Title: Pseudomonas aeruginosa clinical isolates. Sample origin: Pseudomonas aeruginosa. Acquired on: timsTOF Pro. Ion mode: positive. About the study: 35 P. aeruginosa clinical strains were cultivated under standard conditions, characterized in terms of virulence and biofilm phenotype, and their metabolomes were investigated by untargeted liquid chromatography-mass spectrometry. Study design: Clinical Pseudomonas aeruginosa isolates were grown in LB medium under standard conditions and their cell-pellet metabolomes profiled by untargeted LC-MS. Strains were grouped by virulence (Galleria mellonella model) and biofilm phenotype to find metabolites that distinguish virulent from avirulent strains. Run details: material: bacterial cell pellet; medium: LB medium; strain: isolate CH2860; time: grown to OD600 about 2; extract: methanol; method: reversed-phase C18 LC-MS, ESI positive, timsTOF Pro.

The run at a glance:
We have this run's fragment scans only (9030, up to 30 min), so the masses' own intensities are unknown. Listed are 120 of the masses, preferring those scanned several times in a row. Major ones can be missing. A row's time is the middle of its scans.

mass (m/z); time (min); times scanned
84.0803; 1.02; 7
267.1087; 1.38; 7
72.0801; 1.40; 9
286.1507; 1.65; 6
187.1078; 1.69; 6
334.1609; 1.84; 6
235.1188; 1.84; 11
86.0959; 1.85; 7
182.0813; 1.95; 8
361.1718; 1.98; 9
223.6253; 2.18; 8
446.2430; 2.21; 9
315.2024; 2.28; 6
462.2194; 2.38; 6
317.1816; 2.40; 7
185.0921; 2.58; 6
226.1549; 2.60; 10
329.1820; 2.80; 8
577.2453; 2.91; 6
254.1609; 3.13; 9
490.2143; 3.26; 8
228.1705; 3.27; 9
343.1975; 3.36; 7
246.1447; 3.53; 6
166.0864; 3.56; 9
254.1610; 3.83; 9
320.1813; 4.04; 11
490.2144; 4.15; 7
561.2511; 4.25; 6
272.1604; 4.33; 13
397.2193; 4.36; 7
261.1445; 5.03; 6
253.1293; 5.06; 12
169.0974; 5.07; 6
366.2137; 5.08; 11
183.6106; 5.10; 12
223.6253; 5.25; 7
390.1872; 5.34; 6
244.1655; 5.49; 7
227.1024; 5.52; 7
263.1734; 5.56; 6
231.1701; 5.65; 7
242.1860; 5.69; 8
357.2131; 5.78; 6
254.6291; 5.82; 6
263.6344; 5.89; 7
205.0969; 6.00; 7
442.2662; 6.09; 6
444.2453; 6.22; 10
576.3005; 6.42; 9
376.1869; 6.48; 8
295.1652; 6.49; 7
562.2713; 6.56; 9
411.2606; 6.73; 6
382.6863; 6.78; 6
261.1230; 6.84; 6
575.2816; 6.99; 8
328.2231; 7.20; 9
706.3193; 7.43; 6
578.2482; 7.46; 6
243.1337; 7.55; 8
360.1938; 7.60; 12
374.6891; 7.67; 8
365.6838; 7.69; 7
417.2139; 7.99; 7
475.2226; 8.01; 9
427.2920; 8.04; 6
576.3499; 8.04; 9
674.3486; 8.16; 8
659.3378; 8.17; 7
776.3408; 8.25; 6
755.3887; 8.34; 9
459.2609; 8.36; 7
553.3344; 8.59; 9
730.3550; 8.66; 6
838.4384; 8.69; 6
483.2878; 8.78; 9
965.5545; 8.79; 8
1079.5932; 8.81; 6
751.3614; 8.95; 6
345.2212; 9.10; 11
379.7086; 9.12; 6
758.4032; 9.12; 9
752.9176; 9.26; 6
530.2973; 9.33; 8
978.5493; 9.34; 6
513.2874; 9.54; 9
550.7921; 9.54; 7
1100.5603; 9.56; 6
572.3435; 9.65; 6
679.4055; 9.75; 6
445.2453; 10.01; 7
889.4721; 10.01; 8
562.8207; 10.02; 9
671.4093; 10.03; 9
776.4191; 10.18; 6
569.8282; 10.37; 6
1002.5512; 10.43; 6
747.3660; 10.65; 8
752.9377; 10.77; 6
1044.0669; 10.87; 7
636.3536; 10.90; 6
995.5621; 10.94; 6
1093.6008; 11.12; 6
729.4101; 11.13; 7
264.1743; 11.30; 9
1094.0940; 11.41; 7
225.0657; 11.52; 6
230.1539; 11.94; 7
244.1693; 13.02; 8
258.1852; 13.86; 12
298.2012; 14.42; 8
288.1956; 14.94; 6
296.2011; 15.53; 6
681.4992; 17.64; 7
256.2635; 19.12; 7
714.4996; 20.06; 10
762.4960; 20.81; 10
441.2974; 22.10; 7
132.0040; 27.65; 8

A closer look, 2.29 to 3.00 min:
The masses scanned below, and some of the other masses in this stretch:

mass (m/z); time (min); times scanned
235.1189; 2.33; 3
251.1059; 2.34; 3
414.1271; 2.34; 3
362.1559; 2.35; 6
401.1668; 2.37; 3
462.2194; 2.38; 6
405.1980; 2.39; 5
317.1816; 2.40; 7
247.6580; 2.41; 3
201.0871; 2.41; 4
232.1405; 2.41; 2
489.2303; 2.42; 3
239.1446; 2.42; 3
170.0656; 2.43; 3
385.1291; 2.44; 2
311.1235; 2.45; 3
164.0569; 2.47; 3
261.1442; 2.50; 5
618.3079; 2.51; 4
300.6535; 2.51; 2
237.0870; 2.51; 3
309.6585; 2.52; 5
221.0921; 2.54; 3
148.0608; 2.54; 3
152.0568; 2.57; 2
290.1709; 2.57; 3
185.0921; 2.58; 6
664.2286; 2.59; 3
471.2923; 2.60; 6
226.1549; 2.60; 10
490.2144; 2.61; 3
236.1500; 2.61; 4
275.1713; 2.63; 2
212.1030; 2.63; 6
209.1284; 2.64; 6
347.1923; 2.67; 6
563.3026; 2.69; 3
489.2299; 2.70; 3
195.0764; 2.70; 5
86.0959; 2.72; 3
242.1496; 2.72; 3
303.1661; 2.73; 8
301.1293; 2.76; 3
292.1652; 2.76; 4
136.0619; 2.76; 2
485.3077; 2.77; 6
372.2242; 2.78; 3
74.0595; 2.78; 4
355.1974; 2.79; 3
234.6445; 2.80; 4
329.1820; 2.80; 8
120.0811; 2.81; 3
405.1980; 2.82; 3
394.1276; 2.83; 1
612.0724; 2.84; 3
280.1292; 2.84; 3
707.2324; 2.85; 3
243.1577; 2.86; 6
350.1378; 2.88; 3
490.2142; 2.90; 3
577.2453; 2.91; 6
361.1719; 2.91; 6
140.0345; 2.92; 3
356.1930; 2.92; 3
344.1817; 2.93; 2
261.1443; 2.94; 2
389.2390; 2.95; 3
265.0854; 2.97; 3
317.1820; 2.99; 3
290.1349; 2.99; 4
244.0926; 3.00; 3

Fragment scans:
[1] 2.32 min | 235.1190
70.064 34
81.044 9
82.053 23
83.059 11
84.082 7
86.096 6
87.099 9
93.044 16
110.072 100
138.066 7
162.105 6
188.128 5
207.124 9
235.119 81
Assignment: Tentative: Cyclo(his-pro) (C11H14N4O2, [M+H]+), C1CC2C(=O)NC(Cc3cnc[nH]3)C(=O)N2C1, or a close isomer. (Organic acids and derivatives > Carboxylic acids and derivatives).
Peak formulas, by exact mass: 70.064 C4H8N+ (C7H7N3O2 lost); 81.044 C4H5N2+ (C7H10N2O2 lost); 93.044 C5H5N2+ (C6H10N2O2 lost); 110.072 C5H8N3+ (C6H7NO2 lost); 138.066 C6H8N3O+ (C5H7NO lost); 207.124 C10H15N4O+ (CO lost); 235.119 C11H15N4O2+ precursor

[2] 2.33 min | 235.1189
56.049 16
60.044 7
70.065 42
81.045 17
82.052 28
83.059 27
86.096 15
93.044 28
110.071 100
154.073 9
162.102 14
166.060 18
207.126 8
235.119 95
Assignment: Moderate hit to Cyclo(his-pro), O=C1NC(Cc2cnc[nH]2)C(=O)N2CCCC12; C11H14N4O2 as [M+H]+. The formula is firmer than the structure. (Carboxylic acids and derivatives).
Peak formulas, by exact mass: 56.049 C3H6N+ (C8H9N3O2 lost); 70.065 C4H8N+ (C7H7N3O2 lost); 81.045 C4H5N2+ (C7H10N2O2 lost); 93.044 C5H5N2+ (C6H10N2O2 lost); 110.071 C5H8N3+ (C6H7NO2 lost); 162.102 C9H12N3+ (C2H3NO2 lost); 235.119 C11H15N4O2+ precursor

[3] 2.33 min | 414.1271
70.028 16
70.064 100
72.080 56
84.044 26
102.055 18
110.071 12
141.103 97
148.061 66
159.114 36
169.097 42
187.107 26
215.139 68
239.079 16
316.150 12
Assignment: Likely formula C13H24N3O10P ([M+H]+, ion C13H25N3O10P+). Estimated probability 0.98. Class: Polypeptides.
Peak formulas, by exact mass: 70.028 C3H4NO+; 70.064 C4H8N+; 84.044 C4H6NO+; 102.055 C4H8NO2+; 110.071 C5H8N3+; 141.103 C7H13N2O+; 148.061 C5H10NO4+; 159.114 C7H15N2O2+; 169.097 C8H13N2O2+; 187.107 C8H15N2O3+; 215.139 C10H19N2O3+ (C3H6NO7P lost); 239.079 C7H16N2O5P+ (C6H9NO5 lost); 316.150 C13H22N3O6+ (H3PO4 lost)
Structure candidates for C13H24N3O10P [M+H]+, most likely first: CC(C)C(NC(=O)C(N)COP(=O)(O)O)C(=O)NC(CCC(=O)O)C(=O)O (in silico) 0.22; none of these 0.78

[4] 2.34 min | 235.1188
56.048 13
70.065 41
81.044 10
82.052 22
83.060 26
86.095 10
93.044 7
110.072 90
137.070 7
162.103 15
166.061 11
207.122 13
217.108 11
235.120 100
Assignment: Formula C11H14N4O2, ion [M+H]+. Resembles Cyclo(his-pro) (O=C1C(Cc2cnc[nH]2)NC(=O)C2CCCN12) but not peak for peak; possibly an isomer. Class: Carboxylic acids and derivatives.
Peak formulas, by exact mass: 70.065 C4H8N+ (C7H7N3O2 lost); 81.044 C4H5N2+ (C7H10N2O2 lost); 83.060 C4H7N2+ (C7H8N2O2 lost); 93.044 C5H5N2+ (C6H10N2O2 lost); 110.072 C5H8N3+ (C6H7NO2 lost); 137.070 C7H9N2O+ (C4H6N2O lost); 162.103 C9H12N3+ (C2H3NO2 lost); 166.061 C7H8N3O2+ (C4H7N lost); 217.108 C11H13N4O+ (H2O lost); 235.120 C11H15N4O2+ precursor

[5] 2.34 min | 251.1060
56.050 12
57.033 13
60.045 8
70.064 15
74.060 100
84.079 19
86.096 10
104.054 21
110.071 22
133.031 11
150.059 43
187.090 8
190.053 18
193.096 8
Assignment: Tentative: Thr-Met (C9H18N2O4S, [M+H]+), N(C(=O)C(N)C(C)O)C(CCSC)C(=O)O, or a close isomer. Compound class: Organic acids and derivatives / Carboxylic acids and derivatives.
Peak formulas, by exact mass: 56.050 C3H6N+ (C6H13NO4S lost); 57.033 C3H5O+ (C6H14N2O3S lost); 60.045 C2H6NO+ (C7H13NO3S lost); 74.060 C3H8NO+ (C6H11NO3S lost); 86.096 C5H12N+ (C4H7NO4S lost); 104.054 C4H10NS+ (C5H9NO4 lost); 133.031 C5H9O2S+ (C4H10N2O2 lost); 150.059 C5H12NO2S+ (C4H7NO2 lost); 187.090 C8H15N2OS+ (CH2O2 + H2O lost); 190.053 C7H12NO3S+ (C2H7NO lost)

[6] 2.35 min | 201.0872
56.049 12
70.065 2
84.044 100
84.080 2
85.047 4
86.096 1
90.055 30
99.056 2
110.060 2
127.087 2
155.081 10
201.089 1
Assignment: Composition C8H13N2O4+; not identified further. Estimated probability 1.00. Class: Carboxylic acids and derivatives.
Peak formulas, by exact mass: 56.049 C3H6N+ (C5H7NO4 lost); 84.044 C4H6NO+ (C4H7NO3 lost); 90.055 C3H8NO2+ (C5H5NO2 lost); 155.081 C7H11N2O2+ (CH2O2 lost); 201.089 C8H13N2O4+ precursor

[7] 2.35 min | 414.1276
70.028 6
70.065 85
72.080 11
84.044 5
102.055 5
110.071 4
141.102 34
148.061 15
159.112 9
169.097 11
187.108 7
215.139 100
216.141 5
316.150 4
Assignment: Likely formula C13H24N3O10P ([M+H]+, ion C13H25N3O10P+). Estimated probability 0.98. Class: Polypeptides.
Peak formulas, by exact mass: 70.028 C3H4NO+; 70.065 C4H8N+; 72.080 C4H10N+; 84.044 C4H6NO+; 102.055 C4H8NO2+; 141.102 C7H13N2O+; 148.061 C5H10NO4+; 159.112 C7H15N2O2+; 169.097 C8H13N2O2+; 187.108 C8H15N2O3+; 215.139 C10H19N2O3+ (C3H6NO7P lost); 316.150 C13H22N3O6+ (H3PO4 lost)
Structure candidates for C13H24N3O10P [M+H]+, most likely first: CC(C)C(NC(=O)C(N)COP(=O)(O)O)C(=O)NC(CCC(=O)O)C(=O)O (in silico) 0.22; none of these 0.78

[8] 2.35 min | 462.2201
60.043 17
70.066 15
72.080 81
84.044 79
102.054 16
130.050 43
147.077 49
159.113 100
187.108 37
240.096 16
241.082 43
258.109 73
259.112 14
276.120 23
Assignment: Likely formula C18H31N5O9 ([M+H]+, ion C18H32N5O9+). Estimated probability 0.97.
Peak formulas, by exact mass: 70.066 C4H8N+; 72.080 C4H10N+; 84.044 C4H6NO+; 102.054 C4H8NO2+; 130.050 C5H8NO3+; 147.077 C5H11N2O3+; 159.113 C7H15N2O2+; 187.108 C8H15N2O3+; 241.082 C10H13N2O5+; 258.109 C10H16N3O5+; 276.120 C10H18N3O6+ (C8H14N2O3 lost)
Structure candidates for C18H31N5O9 [M+H]+, most likely first: CC(C)C(NC(=O)C(N)CO)C(=O)NC(CCC(=O)O)C(=O)NC(CCC(N)=O)C(=O)O (in silico) 0.13; none of these 0.87

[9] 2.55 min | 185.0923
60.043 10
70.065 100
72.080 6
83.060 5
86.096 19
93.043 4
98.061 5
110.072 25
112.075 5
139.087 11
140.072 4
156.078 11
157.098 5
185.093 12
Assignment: Likely formula C8H12N2O3 ([M+H]+, ion C8H13N2O3+). Estimated probability 0.93. Class: Carboxylic acids and derivatives.
Peak formulas, by exact mass: 70.065 C4H8N+ (C4H5NO3 lost); 83.060 C4H7N2+ (C4H6O3 lost); 86.096 C5H12N+ (C3HNO3 lost); 98.061 C5H8NO+ (C3H5NO2 lost); 139.087 C7H11N2O+ (CH2O2 lost); 140.072 C7H10NO2+ (CH3NO lost); 157.098 C7H13N2O2+ (CO lost); 185.093 C8H13N2O3+ precursor
Structure candidates for C8H12N2O3 [M+H]+, most likely first: O=C1NC(CO)C(=O)N2CCCC12 0.35; O=C1C(CO)NC(=O)N2CCCC12 0.08; none of these 0.57

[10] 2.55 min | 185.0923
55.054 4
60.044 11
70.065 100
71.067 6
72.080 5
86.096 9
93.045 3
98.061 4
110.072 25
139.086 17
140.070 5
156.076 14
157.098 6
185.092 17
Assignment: Likely formula C8H12N2O3 ([M+H]+, ion C8H13N2O3+). Estimated probability 0.94. Class: Carboxylic acids and derivatives.
Peak formulas, by exact mass: 60.044 C2H6NO+ (C6H7NO2 lost); 70.065 C4H8N+ (C4H5NO3 lost); 72.080 C4H10N+ (C4H3NO3 lost); 86.096 C5H12N+ (C3HNO3 lost); 139.086 C7H11N2O+ (CH2O2 lost); 140.070 C7H10NO2+ (CH3NO lost); 157.098 C7H13N2O2+ (CO lost); 185.092 C8H13N2O3+ precursor
Structure candidates for C8H12N2O3 [M+H]+, most likely first: O=C1NC(CO)C(=O)N2CCCC12 0.35; O=C1C(CO)NC(=O)N2CCCC12 0.08; none of these 0.57

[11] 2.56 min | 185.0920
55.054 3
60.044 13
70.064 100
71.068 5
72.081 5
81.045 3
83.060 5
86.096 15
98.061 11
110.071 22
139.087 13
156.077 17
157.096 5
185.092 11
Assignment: Composition C8H13N2O3+; not identified further. A better scan would help confirm this.

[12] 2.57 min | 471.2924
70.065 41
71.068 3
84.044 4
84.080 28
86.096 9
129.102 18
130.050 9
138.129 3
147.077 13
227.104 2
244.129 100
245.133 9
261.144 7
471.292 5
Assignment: Likely formula C21H38N6O6 ([M+H]+, ion C21H39N6O6+). Estimated probability 1.00.
Peak formulas, by exact mass: 70.065 C4H8N+; 84.080 C5H10N+; 86.096 C5H12N+; 129.102 C6H13N2O+; 130.050 C5H8NO3+; 147.077 C5H11N2O3+; 244.129 C10H18N3O4+; 261.144 C11H21N2O5+; 471.292 C21H39N6O6+ precursor
Structure candidates for C21H38N6O6 [M+H]+, most likely first: CC(C)C(NC(=O)C(N)CCCCN)C(=O)N1CCCC1C(=O)NC(CCC(N)=O)C(=O)O (in silico) 0.20; none of these 0.80

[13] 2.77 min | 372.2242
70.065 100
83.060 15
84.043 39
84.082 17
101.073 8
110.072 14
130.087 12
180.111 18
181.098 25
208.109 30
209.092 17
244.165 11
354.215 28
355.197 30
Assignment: Likely formula C16H29N5O5 ([M+H]+, ion C16H30N5O5+). Estimated probability 0.97.
Peak formulas, by exact mass: 70.065 C4H8N+; 83.060 C4H7N2+; 84.082 C5H10N+; 110.072 C5H8N3+; 130.087 C6H12NO2+; 181.098 C9H13N2O2+ (C7H17N3O3 lost); 208.109 C10H14N3O2+ (C6H16N2O3 lost); 209.092 C10H13N2O3+ (C6H17N3O2 lost); 244.165 C11H22N3O3+ (C5H8N2O2 lost); 354.215 C16H28N5O4+ (H2O lost); 355.197 C16H27N4O5+ (NH3 lost)
Structure candidates for C16H29N5O5 [M+H]+, most likely first: Gln-Pro-Lys, NCCCCC(NC(=O)C1CCCN1C(=O)C(N)CCC(N)=O)C(=O)O 0.34; none of these 0.66

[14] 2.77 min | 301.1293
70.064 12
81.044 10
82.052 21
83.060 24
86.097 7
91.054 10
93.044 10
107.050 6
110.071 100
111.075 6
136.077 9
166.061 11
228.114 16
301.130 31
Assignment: Likely formula C15H16N4O3 ([M+H]+, ion C15H17N4O3+). Estimated probability 0.89. Class: Carboxylic acids and derivatives.
Peak formulas, by exact mass: 70.064 C4H8N+; 81.044 C4H5N2+; 83.060 C4H7N2+; 86.097 C5H12N+; 91.054 C7H7+; 93.044 C5H5N2+; 107.050 C7H7O+ (C8H10N4O2 lost); 110.071 C5H8N3+ (C10H9NO3 lost); 136.077 C8H10NO+ (C7H7N3O2 lost); 166.061 C7H8N3O2+ (C8H9NO lost); 228.114 C13H14N3O+ (C2H3NO2 lost); 301.130 C15H17N4O3+ precursor
Structure candidates, most likely first: O=C1NC(Cc2cnc[nH]2)C(=O)NC1Cc1ccc(O)cc1 as [M+H]+ (in silico) 0.19; YH dipeptide, NC(Cc1ccc(O)cc1)C(=O)NC(Cc1cnc[nH]1)C(=O)O as [M+H-H2O]+ 0.05; none of these 0.76

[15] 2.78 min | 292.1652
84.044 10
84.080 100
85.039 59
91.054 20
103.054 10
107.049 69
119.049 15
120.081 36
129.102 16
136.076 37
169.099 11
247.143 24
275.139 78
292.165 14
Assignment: Composition C15H22N3O3+; not identified further. Estimated probability 0.99. Class: Carboxylic acids and derivatives.
Peak formulas, by exact mass: 84.044 C4H6NO+; 84.080 C5H10N+; 85.039 C3H5N2O+; 91.054 C7H7+; 103.054 C8H7+ (C7H15N3O3 lost); 107.049 C7H7O+ (C8H15N3O2 lost); 119.049 C8H7O+ (C7H15N3O2 lost); 120.081 C8H10N+ (C7H12N2O3 lost); 129.102 C6H13N2O+ (C9H9NO2 lost); 136.076 C8H10NO+ (C7H12N2O2 lost); 247.143 C14H19N2O2+ (CH3NO lost); 275.139 C15H19N2O3+ (NH3 lost); 292.165 C15H22N3O3+ precursor

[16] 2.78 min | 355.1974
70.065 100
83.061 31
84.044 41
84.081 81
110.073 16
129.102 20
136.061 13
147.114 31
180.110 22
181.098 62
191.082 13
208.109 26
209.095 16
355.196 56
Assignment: Comes out with scan 13, and the two masses fit one molecule, C16H29N5O5, as [M+H]+ there and [M+H-NH3]+ here. Without that clue: Formula C16H26N4O5, ion [M+H]+. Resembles PyroGlu-Pro-Lys (NCCCCC(NC(=O)C1CCCN1C(=O)C1CCC(=O)N1)C(=O)O) but not peak for peak; possibly an isomer.
Peak formulas, by exact mass: 70.065 C4H8N+; 84.044 C4H6NO+; 84.081 C5H10N+; 129.102 C6H13N2O+; 147.114 C6H15N2O2+; 181.098 C9H13N2O2+ (C7H14N2O3 lost); 209.095 C13H11N3+•; 355.196 C16H27N4O5+ precursor

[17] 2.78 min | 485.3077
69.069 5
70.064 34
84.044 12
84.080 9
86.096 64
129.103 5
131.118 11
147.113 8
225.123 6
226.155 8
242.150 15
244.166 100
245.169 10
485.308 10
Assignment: Composition C22H41N6O6+; not identified further. Estimated probability 1.00. Class: Polypeptides.
Peak formulas, by exact mass: 69.069 C5H9+; 70.064 C4H8N+; 84.044 C4H6NO+; 84.080 C5H10N+; 86.096 C5H12N+; 129.103 C6H13N2O+; 131.118 C6H15N2O+; 147.113 C6H15N2O2+; 225.123 C11H17N2O3+; 226.155 C11H20N3O2+; 242.150 C11H20N3O3+; 244.166 C11H22N3O3+; 485.308 C22H41N6O6+ precursor

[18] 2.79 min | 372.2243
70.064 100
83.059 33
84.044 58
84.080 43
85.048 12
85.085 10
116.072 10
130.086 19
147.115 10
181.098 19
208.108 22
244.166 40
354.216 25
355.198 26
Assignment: Appears at about the same time as scan 16, and the two masses fit one molecule, C16H26N4O5, as [M+H]+ there and [M+NH4]+ here. So this ion is probably C16H30N5O5+.
Peak formulas, by exact mass: 70.064 C4H8N+; 84.044 C4H6NO+; 84.080 C5H10N+; 130.086 C6H12NO2+; 181.098 C9H13N2O2+ (C7H17N3O3 lost); 208.108 C10H14N3O2+ (C6H16N2O3 lost); 244.166 C11H22N3O3+ (C5H8N2O2 lost); 355.198 C16H27N4O5+ (NH3 lost)
Structure candidates for C16H29N5O5 [M+H]+, most likely first: Gln-Pro-Lys, NCCCCC(NC(=O)C1CCCN1C(=O)C(N)CCC(N)=O)C(=O)O 0.34; none of these 0.66

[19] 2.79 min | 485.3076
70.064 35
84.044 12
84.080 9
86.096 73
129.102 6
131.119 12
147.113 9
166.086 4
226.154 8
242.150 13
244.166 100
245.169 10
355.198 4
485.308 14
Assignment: Likely formula C22H40N6O6 ([M+H]+, ion C22H41N6O6+). Estimated probability 0.99.
Peak formulas, by exact mass: 70.064 C4H8N+; 84.044 C4H6NO+; 84.080 C5H10N+; 86.096 C5H12N+; 129.102 C6H13N2O+; 131.119 C6H15N2O+; 147.113 C6H15N2O2+; 166.086 C9H12NO2+; 226.154 C11H20N3O2+; 242.150 C11H20N3O3+; 244.166 C11H22N3O3+; 355.198 C16H27N4O5+ (C6H14N2O lost); 485.308 C22H41N6O6+ precursor
Structure candidates for C22H40N6O6 [M+H]+, most likely first: CCC(C)C(N)C(=O)NC(CCC(N)=O)C(=O)N1CCCC1C(=O)NC(CCCCN)C(=O)O (in silico) 0.17; CC(C)CC(N)C(=O)NC(CCC(N)=O)C(=O)N1CCCC1C(=O)NC(CCCCN)C(=O)O (in silico) 0.03; none of these 0.80

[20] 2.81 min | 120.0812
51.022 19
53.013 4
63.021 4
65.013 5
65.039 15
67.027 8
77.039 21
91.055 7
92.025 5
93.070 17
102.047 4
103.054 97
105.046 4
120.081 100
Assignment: Composition C8H10N+; not identified further. Estimated probability 1.00.
Peak formulas, by exact mass: 51.022 C4H3+ (C4H7N lost); 65.039 C5H5+ (C3H5N lost); 77.039 C6H5+ (C2H5N lost); 91.055 C7H7+ (CH3N lost); 93.070 C7H9+ (HCN lost); 103.054 C8H7+ (NH3 lost); 120.081 C8H10N+ precursor

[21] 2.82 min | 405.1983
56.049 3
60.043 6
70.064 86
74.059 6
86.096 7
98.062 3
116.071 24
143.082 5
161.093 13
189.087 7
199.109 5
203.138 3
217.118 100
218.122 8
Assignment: Likely formula C16H28N4O8 ([M+H]+, ion C16H29N4O8+). Estimated probability 0.99. Class: Polypeptides.
Peak formulas, by exact mass: 70.064 C4H8N+; 74.059 C3H8NO+; 86.096 C5H12N+; 116.071 C5H10NO2+; 143.082 C6H11N2O2+; 161.093 C6H13N2O3+; 189.087 C7H13N2O4+; 217.118 C9H17N2O4+ (C7H12N2O4 lost)
Structure candidates for C16H28N4O8 [M+H]+, most likely first: CC(O)C(NC(=O)C1CCCN1C(=O)C(NC(=O)C(N)CO)C(C)O)C(=O)O (in silico) 0.18; none of these 0.82

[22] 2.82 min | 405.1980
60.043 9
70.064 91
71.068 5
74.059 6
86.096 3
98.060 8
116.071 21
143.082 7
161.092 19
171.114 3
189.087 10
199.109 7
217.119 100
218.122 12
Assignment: Likely formula C16H28N4O8 ([M+H]+, ion C16H29N4O8+). Estimated probability 1.00. Class: Polypeptides.
Peak formulas, by exact mass: 70.064 C4H8N+; 98.060 C5H8NO+; 116.071 C5H10NO2+; 143.082 C6H11N2O2+; 161.092 C6H13N2O3+; 189.087 C7H13N2O4+; 217.119 C9H17N2O4+ (C7H12N2O4 lost)
Structure candidates for C16H28N4O8 [M+H]+, most likely first: CC(O)C(NC(=O)C1CCCN1C(=O)C(NC(=O)C(N)CO)C(C)O)C(=O)O (in silico) 0.18; none of these 0.82

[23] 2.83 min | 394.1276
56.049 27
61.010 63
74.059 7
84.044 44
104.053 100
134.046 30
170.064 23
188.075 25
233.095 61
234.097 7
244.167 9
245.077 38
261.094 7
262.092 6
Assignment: Likely formula C14H23N3O8S ([M+H]+, ion C14H24N3O8S+). Estimated probability 0.97.
Peak formulas, by exact mass: 56.049 C3H6N+; 61.010 C2H5S+; 74.059 C3H8NO+; 84.044 C4H6NO+; 104.053 C4H10NS+; 134.046 C4H8NO4+; 170.064 C8H12NOS+; 188.075 C8H14NO2S+; 233.095 C9H17N2O3S+ (C5H7NO5 lost); 245.077 C9H13N2O6+ (C5H11NO2S lost); 262.092 C10H16NO7+ (C4H8N2OS lost)
Structure candidates for C14H23N3O8S [M+H]+, most likely first: Met-Glu-Asp, CSCCC(N)C(=O)NC(CCC(=O)O)C(=O)NC(CC(=O)O)C(=O)O 0.47; none of these 0.53

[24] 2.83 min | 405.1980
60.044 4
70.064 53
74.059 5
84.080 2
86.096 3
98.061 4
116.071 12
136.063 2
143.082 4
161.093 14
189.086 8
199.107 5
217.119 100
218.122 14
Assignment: Likely formula C16H28N4O8 ([M+H]+, ion C16H29N4O8+). Estimated probability 1.00. Class: Polypeptides.
Peak formulas, by exact mass: 60.044 C2H6NO+; 70.064 C4H8N+; 98.061 C5H8NO+; 116.071 C5H10NO2+; 161.093 C6H13N2O3+; 189.086 C7H13N2O4+; 199.107 C9H15N2O3+; 217.119 C9H17N2O4+ (C7H12N2O4 lost)
Structure candidates for C16H28N4O8 [M+H]+, most likely first: CC(O)C(NC(=O)C1CCCN1C(=O)C(NC(=O)C(N)CO)C(C)O)C(=O)O (in silico) 0.18; none of these 0.82

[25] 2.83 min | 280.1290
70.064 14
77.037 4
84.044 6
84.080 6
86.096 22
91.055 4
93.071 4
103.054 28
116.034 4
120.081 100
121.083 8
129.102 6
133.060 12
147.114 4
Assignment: Tentatively Phe-Asn, NC(=O)CC(NC(=O)C(N)Cc1ccccc1)C(=O)O or a related isomer (C13H17N3O4, [M+H]+). Estimated probability 0.55.
Peak formulas, by exact mass: 70.064 C4H8N+; 84.044 C4H6NO+ (C9H12N2O3 lost); 84.080 C5H10N+ (C8H8N2O4 lost); 86.096 C5H12N+ (C8H6N2O4 lost); 91.055 C7H7+ (C6H11N3O4 lost); 103.054 C8H7+ (C5H11N3O4 lost); 116.034 C4H6NO3+ (C9H12N2O lost); 120.081 C8H10N+ (C5H8N2O4 lost); 129.102 C6H13N2O+ (C7H5NO3 lost); 133.060 C4H9N2O3+ (C9H9NO lost)

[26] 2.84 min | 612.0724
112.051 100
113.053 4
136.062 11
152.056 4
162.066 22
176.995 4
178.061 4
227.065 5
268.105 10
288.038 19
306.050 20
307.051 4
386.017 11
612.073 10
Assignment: Likely formula C18H23N5O15P2 ([M+H]+, ion C18H24N5O15P2+). Estimated probability 0.94.
Peak formulas, by exact mass: 112.051 C4H6N3O+; 136.062 C5H6N5+; 162.066 C8H8N3O+; 176.995 C5H6O5P+; 178.061 C8H8N3O2+; 612.073 C18H24N5O15P2+ precursor
Structure candidates for C18H23N5O15P2 [M+H]+, most likely first: Nc1ccn(C2OC3COP(=O)(O)OC4C(COP(=O)(O)OC3C2O)OC(n2ccc(=O)[nH]c2=O)C4O)c(=O)n1 0.11; Nc1ccn(C2OC(COP(=O)(O)OC3C(CO)OC(n4ccc(=O)[nH]c4=O)C3O)C3OP(=O)(O)OC32)c(=O)n1 (in silico) 0.06; none of these 0.83

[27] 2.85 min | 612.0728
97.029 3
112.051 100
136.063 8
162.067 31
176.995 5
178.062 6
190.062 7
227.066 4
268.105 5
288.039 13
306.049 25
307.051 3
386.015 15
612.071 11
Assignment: Likely formula C18H23N5O15P2 ([M+H]+, ion C18H24N5O15P2+). Estimated probability 0.94. Class: Pyrimidine nucleotides.
Peak formulas, by exact mass: 112.051 C4H6N3O+; 162.067 C8H8N3O+; 178.062 C8H8N3O2+; 227.066 C9H11N2O5+; 612.071 C18H24N5O15P2+ precursor
Structure candidates for C18H23N5O15P2 [M+H]+, most likely first: Nc1ccn(C2OC3COP(=O)(O)OC4C(COP(=O)(O)OC3C2O)OC(n2ccc(=O)[nH]c2=O)C4O)c(=O)n1 0.11; Nc1ccn(C2OC(COP(=O)(O)OC3C(CO)OC(n4ccc(=O)[nH]c4=O)C3O)C3OP(=O)(O)OC32)c(=O)n1 (in silico) 0.06; none of these 0.83

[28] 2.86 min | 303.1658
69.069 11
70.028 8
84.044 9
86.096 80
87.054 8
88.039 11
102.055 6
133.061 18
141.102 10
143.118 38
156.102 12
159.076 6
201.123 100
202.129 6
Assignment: Likely formula C12H22N4O5 ([M+H]+, ion C12H23N4O5+). Estimated probability 0.99. Class: Polypeptides.
Peak formulas, by exact mass: 69.069 C5H9+; 70.028 C3H4NO+; 84.044 C4H6NO+; 86.096 C5H12N+; 88.039 C3H6NO2+; 102.055 C4H8NO2+; 133.061 C4H9N2O3+ (C8H14N2O2 lost); 141.102 C7H13N2O+ (C5H10N2O4 lost); 143.118 C7H15N2O+ (C5H8N2O4 lost); 156.102 C8H14NO2+ (C4H9N3O3 lost); 159.076 C6H11N2O3+ (C6H12N2O2 lost); 201.123 C9H17N2O3+ (C3H6N2O2 lost)

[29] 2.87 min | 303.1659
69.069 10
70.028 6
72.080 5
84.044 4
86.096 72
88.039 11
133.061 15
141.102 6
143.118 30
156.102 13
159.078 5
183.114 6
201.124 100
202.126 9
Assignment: Likely formula C12H22N4O5 ([M+H]+, ion C12H23N4O5+). Estimated probability 0.99. Class: Polypeptides.
Peak formulas, by exact mass: 69.069 C5H9+; 70.028 C3H4NO+; 72.080 C4H10N+; 84.044 C4H6NO+; 86.096 C5H12N+; 88.039 C3H6NO2+; 133.061 C4H9N2O3+ (C8H14N2O2 lost); 141.102 C7H13N2O+ (C5H10N2O4 lost); 143.118 C7H15N2O+ (C5H8N2O4 lost); 156.102 C8H14NO2+ (C4H9N3O3 lost); 159.078 C6H11N2O3+ (C6H12N2O2 lost); 183.114 C9H15N2O2+ (C3H8N2O3 lost); 201.124 C9H17N2O3+ (C3H6N2O2 lost)

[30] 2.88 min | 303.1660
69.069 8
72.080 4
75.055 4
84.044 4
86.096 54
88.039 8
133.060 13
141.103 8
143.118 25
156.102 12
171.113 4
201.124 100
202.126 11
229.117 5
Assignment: Likely formula C12H22N4O5 ([M+H]+, ion C12H23N4O5+). Estimated probability 0.99.
Peak formulas, by exact mass: 69.069 C5H9+; 75.055 C2H7N2O+; 84.044 C4H6NO+; 86.096 C5H12N+; 88.039 C3H6NO2+; 133.060 C4H9N2O3+ (C8H14N2O2 lost); 141.103 C7H13N2O+ (C5H10N2O4 lost); 143.118 C7H15N2O+ (C5H8N2O4 lost); 156.102 C8H14NO2+ (C4H9N3O3 lost); 171.113 C8H15N2O2+ (C4H8N2O3 lost); 201.124 C9H17N2O3+ (C3H6N2O2 lost); 229.117 C10H17N2O4+ (C2H6N2O lost)

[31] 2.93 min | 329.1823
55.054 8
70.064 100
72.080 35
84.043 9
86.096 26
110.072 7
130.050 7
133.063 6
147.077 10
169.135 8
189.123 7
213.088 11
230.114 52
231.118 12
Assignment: Likely formula C14H24N4O5 ([M+H]+, ion C14H25N4O5+). Estimated probability 0.95.
Peak formulas, by exact mass: 55.054 C4H7+; 70.064 C4H8N+; 72.080 C4H10N+; 86.096 C5H12N+; 110.072 C5H8N3+; 130.050 C5H8NO3+ (C9H17N3O2 lost); 147.077 C5H11N2O3+ (C9H14N2O2 lost); 169.135 C9H17N2O+ (C5H8N2O4 lost); 189.123 C8H17N2O3+ (C6H8N2O2 lost); 213.088 C9H13N2O4+ (C5H12N2O lost); 230.114 C9H16N3O4+ (C5H9NO lost)
Structure candidates for C14H24N4O5 [M+H]+, most likely first: Val-Pro-Asn, CC(C)C(N)C(=O)N1CCCC1C(=O)NC(CC(N)=O)C(=O)O 0.59; none of these 0.41

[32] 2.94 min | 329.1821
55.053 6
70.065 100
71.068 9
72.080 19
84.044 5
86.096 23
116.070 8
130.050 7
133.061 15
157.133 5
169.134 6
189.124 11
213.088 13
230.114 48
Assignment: Likely formula C14H24N4O5 ([M+H]+, ion C14H25N4O5+). Estimated probability 0.96.
Peak formulas, by exact mass: 70.065 C4H8N+; 84.044 C4H6NO+; 86.096 C5H12N+; 116.070 C5H10NO2+; 130.050 C5H8NO3+ (C9H17N3O2 lost); 133.061 C4H9N2O3+ (C10H16N2O2 lost); 157.133 C8H17N2O+ (C6H8N2O4 lost); 169.134 C9H17N2O+ (C5H8N2O4 lost); 189.124 C8H17N2O3+ (C6H8N2O2 lost); 213.088 C9H13N2O4+ (C5H12N2O lost); 230.114 C9H16N3O4+ (C5H9NO lost)
Structure candidates for C14H24N4O5 [M+H]+, most likely first: Val-Pro-Asn, CC(C)C(N)C(=O)N1CCCC1C(=O)NC(CC(N)=O)C(=O)O 0.59; none of these 0.41

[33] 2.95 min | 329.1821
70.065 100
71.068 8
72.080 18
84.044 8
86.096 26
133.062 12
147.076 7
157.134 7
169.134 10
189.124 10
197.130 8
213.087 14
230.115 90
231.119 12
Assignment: Likely formula C14H24N4O5 ([M+H]+, ion C14H25N4O5+). Estimated probability 0.96.
Peak formulas, by exact mass: 70.065 C4H8N+; 84.044 C4H6NO+; 86.096 C5H12N+; 147.076 C5H11N2O3+ (C9H14N2O2 lost); 157.134 C8H17N2O+ (C6H8N2O4 lost); 169.134 C9H17N2O+ (C5H8N2O4 lost); 189.124 C8H17N2O3+ (C6H8N2O2 lost); 213.087 C9H13N2O4+ (C5H12N2O lost); 230.115 C9H16N3O4+ (C5H9NO lost)
Structure candidates for C14H24N4O5 [M+H]+, most likely first: Val-Pro-Asn, CC(C)C(N)C(=O)N1CCCC1C(=O)NC(CC(N)=O)C(=O)O 0.59; none of these 0.41

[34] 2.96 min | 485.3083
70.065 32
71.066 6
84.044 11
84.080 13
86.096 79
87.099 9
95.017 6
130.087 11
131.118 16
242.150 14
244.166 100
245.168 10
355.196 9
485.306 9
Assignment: Likely formula C22H40N6O6 ([M+H]+, ion C22H41N6O6+). Estimated probability 0.93. Class: Polypeptides.
Peak formulas, by exact mass: 70.065 C4H8N+; 84.044 C4H6NO+; 86.096 C5H12N+; 130.087 C6H12NO2+; 131.118 C6H15N2O+; 242.150 C11H20N3O3+; 244.166 C11H22N3O3+; 355.196 C16H27N4O5+ (C6H14N2O lost); 485.306 C22H41N6O6+ precursor
Structure candidates for C22H40N6O6 [M+H]+, most likely first: CCC(C)C(N)C(=O)NC(CCC(N)=O)C(=O)N1CCCC1C(=O)NC(CCCCN)C(=O)O (in silico) 0.17; CC(C)CC(N)C(=O)NC(CCC(N)=O)C(=O)N1CCCC1C(=O)NC(CCCCN)C(=O)O (in silico) 0.03; none of these 0.80

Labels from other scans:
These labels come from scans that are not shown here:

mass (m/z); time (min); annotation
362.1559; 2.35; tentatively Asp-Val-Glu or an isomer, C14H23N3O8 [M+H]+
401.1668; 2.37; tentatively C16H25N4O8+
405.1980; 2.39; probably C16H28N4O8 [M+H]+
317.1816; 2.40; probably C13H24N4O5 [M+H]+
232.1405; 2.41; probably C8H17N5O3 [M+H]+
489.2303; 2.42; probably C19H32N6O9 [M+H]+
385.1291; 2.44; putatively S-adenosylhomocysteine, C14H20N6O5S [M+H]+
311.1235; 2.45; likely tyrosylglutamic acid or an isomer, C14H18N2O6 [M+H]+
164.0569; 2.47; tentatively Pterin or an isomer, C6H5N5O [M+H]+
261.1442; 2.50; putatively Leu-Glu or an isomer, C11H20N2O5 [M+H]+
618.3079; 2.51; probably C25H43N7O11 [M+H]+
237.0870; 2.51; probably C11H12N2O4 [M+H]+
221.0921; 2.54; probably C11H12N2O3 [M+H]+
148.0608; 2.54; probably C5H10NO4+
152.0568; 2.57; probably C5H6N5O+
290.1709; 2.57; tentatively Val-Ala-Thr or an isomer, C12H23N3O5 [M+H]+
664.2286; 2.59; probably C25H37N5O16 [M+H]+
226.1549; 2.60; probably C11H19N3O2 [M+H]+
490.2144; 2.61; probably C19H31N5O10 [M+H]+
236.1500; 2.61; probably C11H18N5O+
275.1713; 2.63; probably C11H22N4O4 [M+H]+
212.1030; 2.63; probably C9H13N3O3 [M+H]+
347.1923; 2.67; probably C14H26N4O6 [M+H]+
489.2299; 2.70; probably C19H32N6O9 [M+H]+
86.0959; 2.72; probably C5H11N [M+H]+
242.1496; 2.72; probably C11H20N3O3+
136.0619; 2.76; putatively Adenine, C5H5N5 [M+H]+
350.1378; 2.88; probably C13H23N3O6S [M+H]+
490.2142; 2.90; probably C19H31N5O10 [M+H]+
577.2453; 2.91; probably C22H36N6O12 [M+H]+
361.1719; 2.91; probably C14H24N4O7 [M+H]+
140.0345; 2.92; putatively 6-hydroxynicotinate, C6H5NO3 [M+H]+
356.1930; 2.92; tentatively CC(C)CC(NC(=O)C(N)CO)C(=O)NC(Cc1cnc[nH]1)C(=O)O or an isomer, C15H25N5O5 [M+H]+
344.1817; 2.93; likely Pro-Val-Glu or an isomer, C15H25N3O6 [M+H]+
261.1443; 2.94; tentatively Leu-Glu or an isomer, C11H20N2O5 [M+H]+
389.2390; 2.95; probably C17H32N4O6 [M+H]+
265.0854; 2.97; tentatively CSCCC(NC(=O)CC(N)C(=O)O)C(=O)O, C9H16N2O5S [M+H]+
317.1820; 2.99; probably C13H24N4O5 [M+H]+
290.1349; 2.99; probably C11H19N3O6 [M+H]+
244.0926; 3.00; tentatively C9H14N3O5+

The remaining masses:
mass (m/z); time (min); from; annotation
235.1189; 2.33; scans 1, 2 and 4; tentatively Cyclo(his-pro) or an isomer, C11H14N4O2 [M+H]+
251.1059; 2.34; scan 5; tentatively Thr-Met or an isomer, C9H18N2O4S [M+H]+
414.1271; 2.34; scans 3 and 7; probably C13H24N3O10P [M+H]+
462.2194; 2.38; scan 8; probably C18H31N5O9 [M+H]+
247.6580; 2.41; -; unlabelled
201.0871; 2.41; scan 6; C8H13N2O4+
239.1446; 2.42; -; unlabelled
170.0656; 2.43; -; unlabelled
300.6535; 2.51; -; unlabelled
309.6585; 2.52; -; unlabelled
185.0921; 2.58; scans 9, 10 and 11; probably C8H12N2O3 [M+H]+
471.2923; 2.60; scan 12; probably C21H38N6O6 [M+H]+
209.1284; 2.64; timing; probably [M+H-NH3]+ of the molecule that gives 226.1549 (C11H19N3O2)
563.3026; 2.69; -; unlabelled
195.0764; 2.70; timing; probably [M+H-NH3]+ of the molecule that gives 212.1030 (C9H13N3O3)
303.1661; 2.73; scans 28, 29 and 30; probably C12H22N4O5 [M+H]+
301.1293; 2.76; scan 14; probably C15H16N4O3 [M+H]+
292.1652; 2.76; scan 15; C15H22N3O3+
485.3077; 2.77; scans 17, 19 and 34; probably C22H40N6O6 [M+H]+
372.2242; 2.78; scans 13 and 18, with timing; probably [M+NH4]+ of the molecule that gives 355.1974 (tentatively PyroGlu-Pro-Lys or an isomer)
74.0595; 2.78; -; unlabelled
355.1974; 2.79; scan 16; tentatively PyroGlu-Pro-Lys or an isomer, C16H26N4O5 [M+H]+
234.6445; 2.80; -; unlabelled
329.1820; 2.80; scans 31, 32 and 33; probably C14H24N4O5 [M+H]+
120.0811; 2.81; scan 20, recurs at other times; C8H10N+ (perhaps background, or a peak's tail)
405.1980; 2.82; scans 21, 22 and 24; probably C16H28N4O8 [M+H]+
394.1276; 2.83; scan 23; probably C14H23N3O8S [M+H]+
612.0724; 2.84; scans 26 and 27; probably C18H23N5O15P2 [M+H]+
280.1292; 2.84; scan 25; tentatively Phe-Asn or an isomer, C13H17N3O4 [M+H]+
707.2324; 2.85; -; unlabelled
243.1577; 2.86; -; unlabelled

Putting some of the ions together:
- At 2.60 min, 2 masses probably come from one molecule, C11H19N3O2: 226.1549 [M+H]+ and 209.1284 [M+H-NH3]+.
- At 2.63 min, 2 masses probably come from one molecule, C9H13N3O3: 212.1030 [M+H]+ and 195.0764 [M+H-NH3]+.
- At 2.79 min, 2 masses probably come from one molecule, tentatively PyroGlu-Pro-Lys or an isomer (C16H26N4O5): 355.1974 [M+H]+ and 372.2242 [M+NH4]+.